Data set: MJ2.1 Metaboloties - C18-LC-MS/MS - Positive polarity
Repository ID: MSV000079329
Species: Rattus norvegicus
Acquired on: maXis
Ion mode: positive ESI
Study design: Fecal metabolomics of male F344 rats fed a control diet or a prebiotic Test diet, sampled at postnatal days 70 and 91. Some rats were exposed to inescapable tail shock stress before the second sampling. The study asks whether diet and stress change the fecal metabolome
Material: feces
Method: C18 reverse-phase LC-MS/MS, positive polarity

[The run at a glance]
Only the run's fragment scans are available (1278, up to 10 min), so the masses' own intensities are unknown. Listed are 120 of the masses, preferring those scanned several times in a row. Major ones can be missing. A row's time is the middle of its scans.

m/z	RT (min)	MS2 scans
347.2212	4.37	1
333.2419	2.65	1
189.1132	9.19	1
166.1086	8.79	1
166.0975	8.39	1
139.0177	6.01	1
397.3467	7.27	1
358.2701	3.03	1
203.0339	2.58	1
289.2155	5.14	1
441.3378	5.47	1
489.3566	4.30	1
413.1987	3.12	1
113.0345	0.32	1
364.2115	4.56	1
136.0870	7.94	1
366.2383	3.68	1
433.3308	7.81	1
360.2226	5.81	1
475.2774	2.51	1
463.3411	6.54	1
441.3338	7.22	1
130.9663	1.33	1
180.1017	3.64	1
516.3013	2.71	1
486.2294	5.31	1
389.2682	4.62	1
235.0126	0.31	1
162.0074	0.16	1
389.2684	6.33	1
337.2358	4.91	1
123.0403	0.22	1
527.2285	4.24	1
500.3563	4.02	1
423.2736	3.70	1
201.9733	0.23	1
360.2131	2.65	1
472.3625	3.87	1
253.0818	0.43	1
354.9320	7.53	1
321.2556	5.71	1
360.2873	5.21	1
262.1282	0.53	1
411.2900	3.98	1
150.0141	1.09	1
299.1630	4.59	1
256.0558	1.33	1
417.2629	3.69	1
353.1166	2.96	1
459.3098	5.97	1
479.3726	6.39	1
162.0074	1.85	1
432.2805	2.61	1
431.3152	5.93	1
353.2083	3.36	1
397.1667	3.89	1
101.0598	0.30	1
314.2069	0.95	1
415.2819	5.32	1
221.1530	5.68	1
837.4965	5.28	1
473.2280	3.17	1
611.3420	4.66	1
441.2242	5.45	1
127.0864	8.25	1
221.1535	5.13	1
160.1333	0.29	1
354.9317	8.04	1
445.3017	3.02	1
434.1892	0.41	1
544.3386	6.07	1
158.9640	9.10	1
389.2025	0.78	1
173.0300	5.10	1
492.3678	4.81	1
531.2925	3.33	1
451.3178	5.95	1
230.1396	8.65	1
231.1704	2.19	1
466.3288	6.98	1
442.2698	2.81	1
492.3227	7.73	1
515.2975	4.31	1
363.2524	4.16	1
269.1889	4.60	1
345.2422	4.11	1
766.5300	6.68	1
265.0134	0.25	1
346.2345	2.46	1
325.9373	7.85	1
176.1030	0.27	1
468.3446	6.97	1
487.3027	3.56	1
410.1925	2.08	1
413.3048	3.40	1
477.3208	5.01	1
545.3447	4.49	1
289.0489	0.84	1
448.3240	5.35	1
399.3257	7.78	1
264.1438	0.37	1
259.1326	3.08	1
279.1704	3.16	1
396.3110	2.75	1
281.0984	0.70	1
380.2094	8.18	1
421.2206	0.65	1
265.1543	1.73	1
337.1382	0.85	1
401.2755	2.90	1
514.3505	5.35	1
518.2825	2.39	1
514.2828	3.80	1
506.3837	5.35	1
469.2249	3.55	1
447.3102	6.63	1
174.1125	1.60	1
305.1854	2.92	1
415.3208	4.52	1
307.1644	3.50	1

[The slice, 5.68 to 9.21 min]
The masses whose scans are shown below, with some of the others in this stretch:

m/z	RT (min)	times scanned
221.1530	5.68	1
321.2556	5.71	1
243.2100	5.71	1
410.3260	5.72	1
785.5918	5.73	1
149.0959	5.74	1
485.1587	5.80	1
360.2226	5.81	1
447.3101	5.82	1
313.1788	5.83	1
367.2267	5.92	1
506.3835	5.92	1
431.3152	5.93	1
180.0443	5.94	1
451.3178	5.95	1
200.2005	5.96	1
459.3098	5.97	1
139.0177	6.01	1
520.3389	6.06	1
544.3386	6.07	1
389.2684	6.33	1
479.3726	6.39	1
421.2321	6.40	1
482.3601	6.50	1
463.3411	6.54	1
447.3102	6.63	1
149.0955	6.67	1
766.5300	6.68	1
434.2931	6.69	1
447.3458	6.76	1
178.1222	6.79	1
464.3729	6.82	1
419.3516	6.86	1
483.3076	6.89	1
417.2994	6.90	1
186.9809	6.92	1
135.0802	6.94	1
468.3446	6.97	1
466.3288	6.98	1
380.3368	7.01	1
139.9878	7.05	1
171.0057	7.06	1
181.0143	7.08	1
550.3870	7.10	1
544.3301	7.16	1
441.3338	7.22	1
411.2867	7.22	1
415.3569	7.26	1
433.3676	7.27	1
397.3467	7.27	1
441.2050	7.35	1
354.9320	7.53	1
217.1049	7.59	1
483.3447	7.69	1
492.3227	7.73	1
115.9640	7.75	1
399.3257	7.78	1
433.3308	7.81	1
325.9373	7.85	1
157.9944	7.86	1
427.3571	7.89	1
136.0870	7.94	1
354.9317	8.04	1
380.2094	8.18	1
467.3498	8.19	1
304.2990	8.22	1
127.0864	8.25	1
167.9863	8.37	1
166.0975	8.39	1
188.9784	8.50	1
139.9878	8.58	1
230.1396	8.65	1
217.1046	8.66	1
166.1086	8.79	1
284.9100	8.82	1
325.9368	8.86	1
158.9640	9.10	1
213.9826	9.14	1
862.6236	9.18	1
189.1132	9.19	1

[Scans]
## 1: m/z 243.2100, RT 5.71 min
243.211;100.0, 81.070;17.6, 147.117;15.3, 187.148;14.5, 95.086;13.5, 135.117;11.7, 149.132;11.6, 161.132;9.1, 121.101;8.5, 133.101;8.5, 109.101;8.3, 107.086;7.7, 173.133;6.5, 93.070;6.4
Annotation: Ion formula C18H27+; adduct and structure open. Estimated probability 1.00.
Peak assignments:
- 81.070 C6H9+
- 93.070 C7H9+
- 95.086 C7H11+
- 107.086 C8H11+
- 109.101 C8H13+
- 121.101 C9H13+
- 133.101 C10H13+
- 135.117 C10H15+
- 147.117 C11H15+
- 149.132 C11H17+
- 161.132 C12H17+
- 173.133 C13H17+
- 187.148 C14H19+
- 243.211 C18H27+ precursor

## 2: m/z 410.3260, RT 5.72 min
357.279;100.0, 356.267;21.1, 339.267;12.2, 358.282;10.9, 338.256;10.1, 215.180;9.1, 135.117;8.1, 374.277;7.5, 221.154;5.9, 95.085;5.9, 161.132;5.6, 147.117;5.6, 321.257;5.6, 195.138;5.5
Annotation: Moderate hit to Deoxycholic acid, CC(CCC(=O)O)C1CCC2C3CCC4CC(O)CCC4(C)C3CC(O)C12C; C24H40O4 as [M+NH4]+. The formula is firmer than the structure. Could also be ChenoDeoxyCholic acid (CC(CCC(=O)O)C1CCC2C3C(O)CC4CC(O)CCC4(C)C3CCC12C).
Peak assignments:
- 95.085 C7H11+
- 135.117 C10H15+
- 147.117 C11H15+
- 161.132 C12H17+
- 195.138 C12H19O2+
- 215.180 C16H23+
- 221.154 C14H21O2+
- 321.257 C24H33+
- 339.267 C24H35O+
- 357.279 C24H37O2+

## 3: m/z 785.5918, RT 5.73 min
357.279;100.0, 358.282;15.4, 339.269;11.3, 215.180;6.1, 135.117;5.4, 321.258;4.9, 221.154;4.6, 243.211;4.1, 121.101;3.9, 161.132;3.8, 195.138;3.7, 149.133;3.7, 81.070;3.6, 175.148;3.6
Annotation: Appears at about the same time as scan 2, and together they fit one molecule, C24H40O4, as [M+NH4]+ there and [2M+H]+ here. That would make the ion C48H81O8+.
Peak assignments:
- 135.117 C10H15+
- 215.180 C16H23+
- 221.154 C14H21O2+
- 243.211 C18H27+
- 321.258 C24H33+
- 339.269 C24H35O+
- 357.279 C24H37O2+

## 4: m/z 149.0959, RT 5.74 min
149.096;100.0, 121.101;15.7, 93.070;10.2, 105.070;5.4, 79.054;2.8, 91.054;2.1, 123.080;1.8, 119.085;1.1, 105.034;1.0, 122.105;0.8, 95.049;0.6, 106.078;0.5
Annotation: Ion formula C10H13O+; adduct and structure open. Estimated probability 1.00.
Peak assignments:
- 79.054 C6H7+
- 91.054 C7H7+
- 93.070 C7H9+
- 105.034 C7H5O+
- 105.070 C8H9+
- 119.085 C9H11+
- 121.101 C9H13+
- 123.080 C8H11O+
- 149.096 C10H13O+ precursor

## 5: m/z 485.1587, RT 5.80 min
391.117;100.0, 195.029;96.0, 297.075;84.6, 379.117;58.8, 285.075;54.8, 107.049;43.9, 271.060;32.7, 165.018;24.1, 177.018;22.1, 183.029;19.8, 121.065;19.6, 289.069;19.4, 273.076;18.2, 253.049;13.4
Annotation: Ion C29H25O7+, likely [M+H]+ of C29H24O7; structure open. Estimated probability 1.00.
Peak assignments:
- 107.049 C7H7O+
- 121.065 C8H9O+
- 165.018 C8H5O4+
- 177.018 C9H5O4+
- 183.029 C8H7O5+
- 195.029 C9H7O5+
- 253.049 C15H9O4+
- 271.060 C15H11O5+
- 273.076 C15H13O5+
- 285.075 C16H13O5+
- 297.075 C17H13O5+
- 379.117 C22H19O6+
- 391.117 C23H19O6+

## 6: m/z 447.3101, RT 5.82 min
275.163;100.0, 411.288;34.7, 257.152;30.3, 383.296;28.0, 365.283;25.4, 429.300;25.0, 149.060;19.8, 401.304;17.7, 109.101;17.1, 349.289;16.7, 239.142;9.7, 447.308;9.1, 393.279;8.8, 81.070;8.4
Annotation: Ion formula C27H43O5+; adduct and structure open. Estimated probability 0.98.
Peak assignments:
- 81.070 C6H9+
- 109.101 C8H13+
- 149.060 C9H9O2+
- 275.163 C17H23O3+
- 349.289 C26H37+
- 365.283 C26H37O+
- 383.296 C26H39O2+
- 393.279 C27H37O2+
- 401.304 C26H41O3+
- 411.288 C27H39O3+
- 429.300 C27H41O4+
- 447.308 C27H43O5+ precursor

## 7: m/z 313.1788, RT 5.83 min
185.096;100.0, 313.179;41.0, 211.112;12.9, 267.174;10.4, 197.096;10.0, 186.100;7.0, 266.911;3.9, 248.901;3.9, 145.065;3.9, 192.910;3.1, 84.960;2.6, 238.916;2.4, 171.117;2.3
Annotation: Ion C20H25O3+, likely [M+H]+ of C20H24O3; structure open. Estimated probability 0.96.
Chance of each structure:
- C=C(C)c1ccc2c(c1)C(=O)CC1C(C)(C(=O)O)CCCC21C as [M+H]+ (in silico), p=15%
- 15-Hydroxy-7-oxodehydroabietic acid, CC(C)(O)c1ccc2c(c1)C(=O)CC1C(C)(C(=O)O)CCCC21C as [M+H-H2O]+, p=3%
- none of these, p=82%
Peak assignments:
- 185.096 C13H13O+
- 197.096 C14H13O+
- 211.112 C15H15O+
- 267.174 C19H23O+
- 313.179 C20H25O3+ precursor

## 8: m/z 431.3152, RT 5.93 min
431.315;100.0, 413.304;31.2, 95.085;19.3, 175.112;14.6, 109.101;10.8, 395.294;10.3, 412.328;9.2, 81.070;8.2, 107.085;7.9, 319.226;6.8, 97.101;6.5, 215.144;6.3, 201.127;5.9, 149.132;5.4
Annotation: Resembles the [M+H-H2O]+ spectrum of Deoxycholic acid (CC(CCC(=O)O)C1CCC2C3CCC4CC(O)CCC4(C)C3CC(O)C12C, m/z 375.2894); the precursor differs by +C3H4O. That gives C27H43O4+. The formula is firmer than the structure.
Peak assignments:
- 81.070 C6H9+
- 95.085 C7H11+
- 107.085 C8H11+
- 109.101 C8H13+
- 149.132 C11H17+
- 175.112 C12H15O+
- 201.127 C14H17O+
- 215.144 C15H19O+
- 395.294 C27H39O2+
- 413.304 C27H41O3+
- 431.315 C27H43O4+ precursor

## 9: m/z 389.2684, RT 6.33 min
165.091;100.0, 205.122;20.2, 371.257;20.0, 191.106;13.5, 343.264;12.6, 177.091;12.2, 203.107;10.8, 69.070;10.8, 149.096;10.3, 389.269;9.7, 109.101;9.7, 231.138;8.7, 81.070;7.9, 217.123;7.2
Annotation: Ion formula C24H37O4+; adduct and structure open. Estimated probability 1.00.
Peak assignments:
- 69.070 C5H9+
- 81.070 C6H9+
- 109.101 C8H13+
- 149.096 C10H13O+
- 165.091 C10H13O2+
- 177.091 C11H13O2+
- 191.106 C12H15O2+
- 203.107 C13H15O2+
- 205.122 C13H17O2+
- 217.123 C14H17O2+
- 231.138 C15H19O2+
- 343.264 C23H35O2+
- 371.257 C24H35O3+
- 389.269 C24H37O4+ precursor

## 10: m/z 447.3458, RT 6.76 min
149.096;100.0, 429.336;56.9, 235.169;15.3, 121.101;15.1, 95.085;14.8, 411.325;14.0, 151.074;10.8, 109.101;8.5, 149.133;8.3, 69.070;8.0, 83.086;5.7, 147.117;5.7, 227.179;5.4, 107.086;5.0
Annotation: Ion formula C28H47O4+; adduct and structure open. Estimated probability 0.99.
Peak assignments:
- 69.070 C5H9+
- 83.086 C6H11+
- 95.085 C7H11+
- 107.086 C8H11+
- 109.101 C8H13+
- 121.101 C9H13+
- 147.117 C11H15+
- 149.096 C10H13O+
- 149.133 C11H17+
- 227.179 C17H23+
- 235.169 C15H23O2+
- 411.325 C28H43O2+
- 429.336 C28H45O3+

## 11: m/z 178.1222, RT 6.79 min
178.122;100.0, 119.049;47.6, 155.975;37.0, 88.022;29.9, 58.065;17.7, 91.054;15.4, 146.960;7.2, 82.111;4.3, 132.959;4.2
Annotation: Ion formula C11H16NO+; adduct and structure open. Estimated probability 1.00.
Chance of each structure for C11H16NO [M]+:
- trimethyl(phenacyl)azanium, C[N+](C)(C)CC(=O)c1ccccc1, p=23%
- (3-formylphenyl)methyl-trimethylazanium, C[N+](C)(C)Cc1cccc(C=O)c1, p=18%
- (2-formylphenyl)methyl-trimethylazanium, C[N+](C)(C)Cc1ccccc1C=O, p=17%
- (4-formylphenyl)methyl-trimethylazanium, C[N+](C)(C)Cc1ccc(C=O)cc1, p=4%
- none of these, p=38%
Peak assignments:
- 58.065 C3H8N+
- 91.054 C7H7+
- 119.049 C8H7O+
- 178.122 C11H16NO+ precursor

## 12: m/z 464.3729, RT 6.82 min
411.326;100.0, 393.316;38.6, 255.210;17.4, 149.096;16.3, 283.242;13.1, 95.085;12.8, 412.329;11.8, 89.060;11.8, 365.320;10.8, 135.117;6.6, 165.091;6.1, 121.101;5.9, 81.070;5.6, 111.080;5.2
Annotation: Ion C28H50NO4+, likely [M+NH4]+ of C28H46O4; structure open. Estimated probability 0.97.
Peak assignments:
- 81.070 C6H9+
- 95.085 C7H11+
- 111.080 C7H11O+
- 121.101 C9H13+
- 135.117 C10H15+
- 149.096 C10H13O+
- 165.091 C10H13O2+
- 255.210 C19H27+
- 365.320 C27H41+
- 393.316 C28H41O+
- 411.326 C28H43O2+

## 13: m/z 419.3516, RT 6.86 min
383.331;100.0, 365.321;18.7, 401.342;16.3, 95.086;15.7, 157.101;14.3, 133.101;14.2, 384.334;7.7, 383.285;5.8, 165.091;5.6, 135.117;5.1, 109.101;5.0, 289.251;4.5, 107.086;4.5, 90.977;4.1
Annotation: Ion formula C27H47O3+; adduct and structure open. Estimated probability 1.00. Likely class: Steroids and steroid derivatives.
Peak assignments:
- 95.086 C7H11+
- 107.086 C8H11+
- 109.101 C8H13+
- 133.101 C10H13+
- 135.117 C10H15+
- 157.101 C12H13+
- 165.091 C10H13O2+
- 365.321 C27H41+
- 383.331 C27H43O+
- 401.342 C27H45O2+

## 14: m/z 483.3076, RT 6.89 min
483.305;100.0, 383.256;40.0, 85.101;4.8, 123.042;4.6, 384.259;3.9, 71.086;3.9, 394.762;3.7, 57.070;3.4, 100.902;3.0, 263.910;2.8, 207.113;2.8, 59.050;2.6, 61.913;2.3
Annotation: Low-mass fragments fit 85.101 C6H13+, 71.086 C5H11+, 59.050 C3H7O+, 57.070 C4H9+.

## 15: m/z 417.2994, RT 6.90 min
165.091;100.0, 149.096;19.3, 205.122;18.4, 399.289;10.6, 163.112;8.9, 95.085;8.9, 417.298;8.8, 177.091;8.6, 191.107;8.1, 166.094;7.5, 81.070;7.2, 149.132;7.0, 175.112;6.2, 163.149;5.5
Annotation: Ion formula C26H41O4+; adduct and structure open. Estimated probability 1.00. Likely class: Prenol lipids.
Peak assignments:
- 81.070 C6H9+
- 95.085 C7H11+
- 149.096 C10H13O+
- 149.132 C11H17+
- 163.112 C11H15O+
- 163.149 C12H19+
- 165.091 C10H13O2+
- 175.112 C12H15O+
- 177.091 C11H13O2+
- 191.107 C12H15O2+
- 205.122 C13H17O2+
- 399.289 C26H39O3+
- 417.298 C26H41O4+ precursor

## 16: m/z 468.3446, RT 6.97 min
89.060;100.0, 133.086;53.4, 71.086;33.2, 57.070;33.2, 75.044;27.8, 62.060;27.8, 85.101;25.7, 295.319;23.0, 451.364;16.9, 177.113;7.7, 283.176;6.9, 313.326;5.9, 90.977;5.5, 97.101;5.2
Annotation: Tentatively the lipid LPE O-18:0 (C23H50NO6P, [M+H]+). Estimated probability 0.56.
Peak assignments:
- 57.070 C4H9+
- 62.060 C2H8NO+
- 71.086 C5H11+
- 75.044 C3H7O2+
- 85.101 C6H13+
- 97.101 C7H13+

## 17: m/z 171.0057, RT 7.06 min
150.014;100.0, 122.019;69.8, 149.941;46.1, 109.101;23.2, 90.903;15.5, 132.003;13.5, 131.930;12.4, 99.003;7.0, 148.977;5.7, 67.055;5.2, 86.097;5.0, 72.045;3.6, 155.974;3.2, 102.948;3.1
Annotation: Not annotated.

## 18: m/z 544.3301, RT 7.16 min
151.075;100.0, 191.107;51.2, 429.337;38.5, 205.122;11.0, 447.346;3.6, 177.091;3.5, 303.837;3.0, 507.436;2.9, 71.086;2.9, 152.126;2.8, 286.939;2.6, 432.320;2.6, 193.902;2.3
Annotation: Ion C28H50NO7S+, likely [M+NH4]+ of C28H46O7S; structure open. Estimated probability 0.97. Likely class: Prenol lipids.
Chance of each structure for C28H46O7S [M+NH4]+:
- Cc1c(OS(=O)(=O)O)cc2c(c1C)OC(C)(CCCC(C)CCCC(C)CCCC(C)C(=O)O)CC2 (in silico), p=20%
- Cc1c(OS(=O)(=O)O)cc2c(c1C)OC(C)(CCCCC(C)CCC(C)CCCC(C)C(=O)O)CC2, p=3%
- none of these, p=77%
Peak assignments:
- 151.075 C9H11O2+
- 191.107 C12H15O2+
- 205.122 C13H17O2+

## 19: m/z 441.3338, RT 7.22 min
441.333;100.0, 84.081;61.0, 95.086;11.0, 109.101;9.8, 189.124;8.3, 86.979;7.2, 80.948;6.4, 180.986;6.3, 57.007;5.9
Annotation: Low-mass fragments fit 109.101 C8H13+, 95.086 C7H11+, 84.081 C5H10N+. Possible markers: 84.081 (lysine or pipecolate immonium).

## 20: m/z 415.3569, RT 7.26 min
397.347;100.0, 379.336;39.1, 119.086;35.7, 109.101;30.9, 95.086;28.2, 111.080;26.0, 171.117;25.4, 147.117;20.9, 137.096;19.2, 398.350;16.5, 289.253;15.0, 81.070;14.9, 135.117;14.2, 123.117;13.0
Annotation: Ion C28H47O2+, likely [M+H]+ of C28H46O2; structure open. Estimated probability 0.88.
Peak assignments:
- 81.070 C6H9+
- 95.086 C7H11+
- 109.101 C8H13+
- 111.080 C7H11O+
- 119.086 C9H11+
- 123.117 C9H15+
- 135.117 C10H15+
- 137.096 C9H13O+
- 147.117 C11H15+
- 171.117 C13H15+
- 289.253 C20H33O+
- 379.336 C28H43+
- 397.347 C28H45O+

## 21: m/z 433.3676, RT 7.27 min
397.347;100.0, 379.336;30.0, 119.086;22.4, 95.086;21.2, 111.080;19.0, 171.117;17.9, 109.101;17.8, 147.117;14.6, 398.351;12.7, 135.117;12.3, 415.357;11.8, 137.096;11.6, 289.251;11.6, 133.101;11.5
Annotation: Ion C28H49O3+, likely [M+H]+ of C28H48O3; structure open. Estimated probability 0.86. Likely class: Steroids and steroid derivatives.
Peak assignments:
- 95.086 C7H11+
- 109.101 C8H13+
- 111.080 C7H11O+
- 119.086 C9H11+
- 133.101 C10H13+
- 135.117 C10H15+
- 137.096 C9H13O+
- 147.117 C11H15+
- 171.117 C13H15+
- 379.336 C28H43+
- 397.347 C28H45O+
- 415.357 C28H47O2+

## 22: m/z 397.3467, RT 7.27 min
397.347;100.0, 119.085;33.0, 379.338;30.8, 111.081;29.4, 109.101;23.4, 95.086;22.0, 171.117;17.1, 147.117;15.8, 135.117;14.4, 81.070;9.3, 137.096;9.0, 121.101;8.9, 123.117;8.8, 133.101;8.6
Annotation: Appears at about the same time as scan 20, and the two masses fit one molecule, C28H46O2, as [M+H]+ there and [M+H-H2O]+ here. That would make the ion C28H45O+.
Peak assignments:
- 81.070 C6H9+
- 95.086 C7H11+
- 109.101 C8H13+
- 111.081 C7H11O+
- 119.085 C9H11+
- 121.101 C9H13+
- 123.117 C9H15+
- 133.101 C10H13+
- 135.117 C10H15+
- 137.096 C9H13O+
- 147.117 C11H15+
- 171.117 C13H15+
- 397.347 C28H45O+ precursor

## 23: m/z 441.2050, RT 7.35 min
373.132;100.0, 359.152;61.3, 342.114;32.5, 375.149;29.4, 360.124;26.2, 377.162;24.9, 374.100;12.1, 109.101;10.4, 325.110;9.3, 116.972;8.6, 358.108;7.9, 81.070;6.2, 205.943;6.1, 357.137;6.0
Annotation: Low-mass fragments fit 109.101 C8H13+, 81.070 C6H9+.

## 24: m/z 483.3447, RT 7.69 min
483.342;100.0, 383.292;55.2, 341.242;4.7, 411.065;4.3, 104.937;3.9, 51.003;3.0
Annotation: Best ion formula, uncertain: C29H48NaO4+. This scan alone may not settle the call. Estimated probability 0.88.
Peak assignments:
- 383.292 C24H40NaO2+
- 483.342 C29H48NaO4+ precursor

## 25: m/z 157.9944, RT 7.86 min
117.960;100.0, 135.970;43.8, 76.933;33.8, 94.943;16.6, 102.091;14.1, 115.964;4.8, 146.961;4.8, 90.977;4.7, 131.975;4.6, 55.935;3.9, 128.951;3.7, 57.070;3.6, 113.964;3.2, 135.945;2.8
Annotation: Likely inorganic or metal-containing ion. Estimated probability 0.80.

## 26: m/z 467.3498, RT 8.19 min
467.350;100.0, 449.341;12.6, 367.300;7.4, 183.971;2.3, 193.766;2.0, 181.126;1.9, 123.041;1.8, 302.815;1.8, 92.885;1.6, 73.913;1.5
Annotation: Best ion formula, uncertain: C29H48NaO3+. Another ion of the same compound would help confirm this.

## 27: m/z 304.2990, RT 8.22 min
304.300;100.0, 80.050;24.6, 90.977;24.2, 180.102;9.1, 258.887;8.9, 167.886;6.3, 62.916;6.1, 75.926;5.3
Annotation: Tentatively Cetylpyridinium, CCCCCCCCCCCCCCCC[n+]1ccccc1 or a related isomer (C21H38N, [M]+).

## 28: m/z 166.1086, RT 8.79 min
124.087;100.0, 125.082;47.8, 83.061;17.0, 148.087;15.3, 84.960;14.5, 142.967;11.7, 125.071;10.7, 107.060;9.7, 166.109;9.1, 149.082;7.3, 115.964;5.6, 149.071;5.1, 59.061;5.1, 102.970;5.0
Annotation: Best ion formula, uncertain: C7H12N5+. This spectrum alone may not be enough to confirm it. Estimated probability 0.71.
Peak assignments:
- 59.061 C2H7N2+
- 83.061 C4H7N2+
- 107.060 C6H7N2+
- 124.087 C6H10N3+
- 125.082 C5H9N4+
- 149.082 C7H9N4+
- 166.109 C7H12N5+ precursor

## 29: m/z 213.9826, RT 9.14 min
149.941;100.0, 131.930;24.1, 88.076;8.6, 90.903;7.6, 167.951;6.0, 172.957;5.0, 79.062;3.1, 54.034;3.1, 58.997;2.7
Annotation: Likely inorganic or metal-containing ion. Estimated probability 0.80.

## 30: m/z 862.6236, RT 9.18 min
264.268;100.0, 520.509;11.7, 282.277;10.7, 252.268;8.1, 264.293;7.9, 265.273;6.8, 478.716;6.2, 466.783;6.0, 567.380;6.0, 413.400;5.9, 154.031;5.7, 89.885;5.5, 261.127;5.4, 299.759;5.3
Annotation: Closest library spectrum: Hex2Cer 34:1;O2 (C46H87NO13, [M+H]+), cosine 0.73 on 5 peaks; too weak to name it.

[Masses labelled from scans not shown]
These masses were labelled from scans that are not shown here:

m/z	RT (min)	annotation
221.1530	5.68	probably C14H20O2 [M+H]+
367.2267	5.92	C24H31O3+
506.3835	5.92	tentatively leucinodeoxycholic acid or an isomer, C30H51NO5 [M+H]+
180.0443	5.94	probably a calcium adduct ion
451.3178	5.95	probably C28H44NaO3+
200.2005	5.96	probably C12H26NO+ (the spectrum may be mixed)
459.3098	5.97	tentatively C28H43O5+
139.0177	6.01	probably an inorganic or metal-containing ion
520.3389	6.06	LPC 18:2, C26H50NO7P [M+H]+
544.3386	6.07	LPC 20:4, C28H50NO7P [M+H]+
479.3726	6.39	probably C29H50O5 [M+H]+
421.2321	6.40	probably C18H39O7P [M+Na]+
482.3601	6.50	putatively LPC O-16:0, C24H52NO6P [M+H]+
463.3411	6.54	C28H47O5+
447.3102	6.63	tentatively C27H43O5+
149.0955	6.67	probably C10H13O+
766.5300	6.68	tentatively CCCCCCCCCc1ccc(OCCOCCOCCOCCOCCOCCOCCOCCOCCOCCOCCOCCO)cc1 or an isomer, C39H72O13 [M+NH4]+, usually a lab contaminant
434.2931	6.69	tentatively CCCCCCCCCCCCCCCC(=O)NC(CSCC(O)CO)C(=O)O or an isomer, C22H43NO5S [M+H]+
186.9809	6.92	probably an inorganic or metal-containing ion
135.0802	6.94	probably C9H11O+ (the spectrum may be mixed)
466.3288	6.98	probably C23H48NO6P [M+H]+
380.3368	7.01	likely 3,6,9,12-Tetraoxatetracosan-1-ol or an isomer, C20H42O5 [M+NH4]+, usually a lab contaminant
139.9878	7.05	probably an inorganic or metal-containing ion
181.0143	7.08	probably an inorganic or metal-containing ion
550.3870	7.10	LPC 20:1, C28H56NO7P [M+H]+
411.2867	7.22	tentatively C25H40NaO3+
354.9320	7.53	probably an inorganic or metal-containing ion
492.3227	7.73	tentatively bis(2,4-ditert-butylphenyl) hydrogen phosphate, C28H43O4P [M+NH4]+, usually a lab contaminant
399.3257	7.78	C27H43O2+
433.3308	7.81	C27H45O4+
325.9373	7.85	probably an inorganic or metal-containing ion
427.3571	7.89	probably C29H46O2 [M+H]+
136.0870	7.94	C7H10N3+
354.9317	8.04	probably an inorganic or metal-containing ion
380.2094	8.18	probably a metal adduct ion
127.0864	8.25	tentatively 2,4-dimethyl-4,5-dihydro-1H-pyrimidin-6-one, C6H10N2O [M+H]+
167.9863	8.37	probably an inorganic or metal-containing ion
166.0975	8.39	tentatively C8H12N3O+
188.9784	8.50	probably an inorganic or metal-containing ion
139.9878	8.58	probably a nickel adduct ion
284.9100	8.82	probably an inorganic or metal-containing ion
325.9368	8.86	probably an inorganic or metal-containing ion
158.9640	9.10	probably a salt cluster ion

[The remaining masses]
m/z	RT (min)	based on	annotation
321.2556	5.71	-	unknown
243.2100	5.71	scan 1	C18H27+
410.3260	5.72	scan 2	tentatively Deoxycholic acid or an isomer, C24H40O4 [M+NH4]+
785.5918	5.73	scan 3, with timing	probably [2M+H]+ of the molecule that gives 410.3260 (tentatively Deoxycholic acid or an isomer)
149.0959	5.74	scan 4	C10H13O+
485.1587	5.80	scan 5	probably C29H24O7 [M+H]+
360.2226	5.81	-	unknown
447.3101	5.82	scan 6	C27H43O5+
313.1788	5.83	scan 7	probably C20H24O3 [M+H]+
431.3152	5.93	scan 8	C27H43O4+
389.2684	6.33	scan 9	C24H37O4+
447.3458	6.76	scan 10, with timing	probably [M+H]+ of the molecule that gives 464.3729 (C28H46O4)
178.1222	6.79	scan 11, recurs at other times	C11H16NO+ (perhaps background, or a peak's tail)
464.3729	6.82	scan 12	probably C28H46O4 [M+NH4]+
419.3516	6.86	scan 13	C27H47O3+
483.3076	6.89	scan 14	unknown
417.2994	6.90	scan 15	C26H41O4+
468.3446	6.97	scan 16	tentatively LPE O-18:0, C23H50NO6P [M+H]+
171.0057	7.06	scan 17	unknown
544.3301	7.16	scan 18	probably C28H46O7S [M+NH4]+
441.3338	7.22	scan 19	unknown
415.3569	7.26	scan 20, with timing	probably [M+H-H2O]+ of the molecule that gives 433.3676 (C28H48O3)
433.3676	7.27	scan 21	probably C28H48O3 [M+H]+
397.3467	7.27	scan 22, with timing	probably [M+H-2H2O]+ of the molecule that gives 433.3676 (C28H48O3)
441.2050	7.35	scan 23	unknown
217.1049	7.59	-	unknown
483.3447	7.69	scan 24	tentatively C29H48NaO4+
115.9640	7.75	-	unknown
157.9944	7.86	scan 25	probably an inorganic or metal-containing ion
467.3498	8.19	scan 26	tentatively C29H48NaO3+
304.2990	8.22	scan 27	tentatively Cetylpyridinium or an isomer, C21H38N [M]+, usually a lab contaminant
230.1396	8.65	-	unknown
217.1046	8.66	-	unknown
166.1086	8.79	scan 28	tentatively C7H12N5+
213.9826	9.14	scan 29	probably an inorganic or metal-containing ion
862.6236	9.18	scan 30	unknown
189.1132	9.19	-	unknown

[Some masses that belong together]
- At 5.72 min, 2 masses probably come from one molecule, tentatively Deoxycholic acid or an isomer (C24H40O4): 410.3260 [M+NH4]+ and 785.5918 [2M+H]+.
- At 6.82 min, 2 masses probably come from one molecule, C28H46O4: 464.3729 [M+NH4]+ and 447.3458 [M+H]+.
- At 7.27 min, 3 masses probably come from one molecule, C28H48O3: 433.3676 [M+H]+, 415.3569 [M+H-H2O]+ and 397.3467 [M+H-2H2O]+.